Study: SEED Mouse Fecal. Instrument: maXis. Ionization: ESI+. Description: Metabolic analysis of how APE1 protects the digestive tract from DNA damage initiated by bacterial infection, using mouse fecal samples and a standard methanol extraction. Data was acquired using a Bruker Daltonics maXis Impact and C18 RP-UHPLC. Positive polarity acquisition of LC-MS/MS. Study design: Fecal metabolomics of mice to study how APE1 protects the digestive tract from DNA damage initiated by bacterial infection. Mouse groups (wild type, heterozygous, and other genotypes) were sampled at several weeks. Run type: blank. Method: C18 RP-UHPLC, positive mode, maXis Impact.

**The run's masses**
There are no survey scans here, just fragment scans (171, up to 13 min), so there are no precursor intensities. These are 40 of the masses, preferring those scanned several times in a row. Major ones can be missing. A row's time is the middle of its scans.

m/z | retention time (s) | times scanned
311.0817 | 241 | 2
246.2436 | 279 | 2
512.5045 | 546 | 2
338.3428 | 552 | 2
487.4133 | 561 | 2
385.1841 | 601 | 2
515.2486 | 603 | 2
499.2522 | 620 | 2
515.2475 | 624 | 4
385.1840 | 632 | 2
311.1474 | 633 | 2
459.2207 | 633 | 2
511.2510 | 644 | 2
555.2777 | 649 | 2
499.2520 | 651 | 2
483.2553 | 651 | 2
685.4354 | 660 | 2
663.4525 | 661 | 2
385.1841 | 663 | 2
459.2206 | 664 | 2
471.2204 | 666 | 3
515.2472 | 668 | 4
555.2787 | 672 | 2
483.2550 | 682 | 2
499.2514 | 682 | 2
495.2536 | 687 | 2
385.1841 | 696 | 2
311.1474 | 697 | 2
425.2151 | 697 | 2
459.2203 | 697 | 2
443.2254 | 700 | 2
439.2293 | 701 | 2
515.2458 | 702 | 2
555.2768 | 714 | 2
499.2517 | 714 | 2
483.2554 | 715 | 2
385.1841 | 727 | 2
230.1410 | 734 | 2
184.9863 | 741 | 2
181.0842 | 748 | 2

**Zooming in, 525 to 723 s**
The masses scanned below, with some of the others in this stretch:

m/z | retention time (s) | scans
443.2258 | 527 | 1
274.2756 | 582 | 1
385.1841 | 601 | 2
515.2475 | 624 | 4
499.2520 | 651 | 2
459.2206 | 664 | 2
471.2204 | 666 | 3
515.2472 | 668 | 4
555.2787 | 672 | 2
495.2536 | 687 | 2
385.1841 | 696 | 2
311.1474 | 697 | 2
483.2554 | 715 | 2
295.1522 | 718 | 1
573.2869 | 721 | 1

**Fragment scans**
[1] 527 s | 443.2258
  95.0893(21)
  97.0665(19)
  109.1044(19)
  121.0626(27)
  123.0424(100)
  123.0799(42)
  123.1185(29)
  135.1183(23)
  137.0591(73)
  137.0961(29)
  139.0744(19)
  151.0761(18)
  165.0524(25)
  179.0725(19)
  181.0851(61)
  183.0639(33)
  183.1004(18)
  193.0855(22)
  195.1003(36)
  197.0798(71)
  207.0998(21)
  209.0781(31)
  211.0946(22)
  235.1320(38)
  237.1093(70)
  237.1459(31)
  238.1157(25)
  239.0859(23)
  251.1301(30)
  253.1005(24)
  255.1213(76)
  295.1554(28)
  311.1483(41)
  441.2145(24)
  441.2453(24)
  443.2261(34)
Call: Likely formula C20H36O9 ([M+Na]+, ion C20H36NaO9+). Confidence 0.71.
Fragment ions: 443.2261 = C20H36NaO9+ (precursor); 311.1483 = C14H24NaO6+; 151.0761 = C9H11O2+; 137.0961 = C9H13O+; 135.1183 = C10H15+; 123.1185 = C9H15+; 123.0799 = C8H11O+; 97.0665 = C6H9O+

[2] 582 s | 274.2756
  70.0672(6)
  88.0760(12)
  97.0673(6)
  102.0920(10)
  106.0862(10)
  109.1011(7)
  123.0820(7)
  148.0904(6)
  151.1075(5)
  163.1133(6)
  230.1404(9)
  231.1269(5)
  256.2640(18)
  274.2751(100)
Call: Tentatively Lauryldiethanolamine, CCCCCCCCCCCCN(CCO)CCO or a related isomer (C16H35NO2, [M+H]+). Confidence 0.55.
Fragment ions: 274.2751 = C16H36NO2+ (precursor); 256.2640 = C16H34NO+ (loss of H2O); 109.1011 = C8H13+; 106.0862 = C4H12NO2+; 102.0920 = C5H12NO+; 88.0760 = C4H10NO+
Ranked candidates: Lauryldiethanolamine, CCCCCCCCCCCCN(CCO)CCO as [M+H]+ 0.33; Palmitic acid, CCCCCCCCCCCCCCCC(=O)O as [M+NH4]+ 0.20; none of these 0.47

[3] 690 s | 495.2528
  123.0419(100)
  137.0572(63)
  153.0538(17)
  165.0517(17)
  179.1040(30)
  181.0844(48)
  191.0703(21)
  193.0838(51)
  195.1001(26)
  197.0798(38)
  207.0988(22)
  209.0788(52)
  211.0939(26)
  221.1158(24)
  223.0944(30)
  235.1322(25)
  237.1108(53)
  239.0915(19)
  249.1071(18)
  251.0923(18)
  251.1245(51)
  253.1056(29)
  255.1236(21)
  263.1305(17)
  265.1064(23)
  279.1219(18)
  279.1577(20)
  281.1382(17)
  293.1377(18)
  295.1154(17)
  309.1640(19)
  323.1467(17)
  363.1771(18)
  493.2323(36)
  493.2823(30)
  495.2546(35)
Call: Not annotated.

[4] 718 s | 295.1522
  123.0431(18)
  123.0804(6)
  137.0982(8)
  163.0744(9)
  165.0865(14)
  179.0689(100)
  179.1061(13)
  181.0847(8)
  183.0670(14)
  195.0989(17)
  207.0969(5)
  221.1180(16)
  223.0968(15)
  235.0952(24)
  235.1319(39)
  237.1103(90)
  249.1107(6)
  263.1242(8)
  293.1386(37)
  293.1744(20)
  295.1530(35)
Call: Ion formula probably C14H24NaO5+. Confidence 0.80.
Fragment ions: 263.1242 = C13H20NaO4+ (loss of CH4O); 249.1107 = C12H18NaO4+ (loss of C2H6O); 235.0952 = C11H16NaO4+ (loss of C3H8O); 123.0804 = C8H11O+
Ranked candidates for C14H24O5 [M+Na]+: 1,2-bis[(4S)-2,2-dimethyl-1,3-dioxolan-4-yl]but-3-en-2-ol, C=CC(O)(CC1COC(C)(C)O1)C1COC(C)(C)O1 0.16; none of these 0.84

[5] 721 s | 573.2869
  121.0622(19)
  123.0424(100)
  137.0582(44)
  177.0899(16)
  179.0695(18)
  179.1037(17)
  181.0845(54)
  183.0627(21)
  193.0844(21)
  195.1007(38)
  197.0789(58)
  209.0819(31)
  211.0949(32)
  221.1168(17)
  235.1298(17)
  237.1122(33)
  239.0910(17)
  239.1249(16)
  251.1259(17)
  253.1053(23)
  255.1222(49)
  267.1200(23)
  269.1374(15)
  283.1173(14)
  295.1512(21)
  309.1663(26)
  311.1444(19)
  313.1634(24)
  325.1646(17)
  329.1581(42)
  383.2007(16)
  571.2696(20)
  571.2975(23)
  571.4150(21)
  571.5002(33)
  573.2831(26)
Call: Ranked ion formulas (unconfirmed): C35H41O7+ 0.12; C26H46NaO12+ 0.10.

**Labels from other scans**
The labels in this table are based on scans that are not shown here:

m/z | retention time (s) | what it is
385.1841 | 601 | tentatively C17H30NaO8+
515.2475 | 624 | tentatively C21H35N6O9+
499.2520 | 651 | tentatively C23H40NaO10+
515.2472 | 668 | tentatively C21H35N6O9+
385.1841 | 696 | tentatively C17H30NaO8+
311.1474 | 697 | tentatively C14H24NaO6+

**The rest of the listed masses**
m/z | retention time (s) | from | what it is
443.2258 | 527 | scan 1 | probably C20H36O9 [M+Na]+
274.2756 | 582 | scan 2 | tentatively Lauryldiethanolamine or an isomer, C16H35NO2 [M+H]+, usually a lab contaminant
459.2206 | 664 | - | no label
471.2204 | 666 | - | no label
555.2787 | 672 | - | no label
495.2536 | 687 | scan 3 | no label
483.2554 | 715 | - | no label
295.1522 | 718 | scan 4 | tentatively C14H24NaO5+
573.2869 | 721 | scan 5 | no label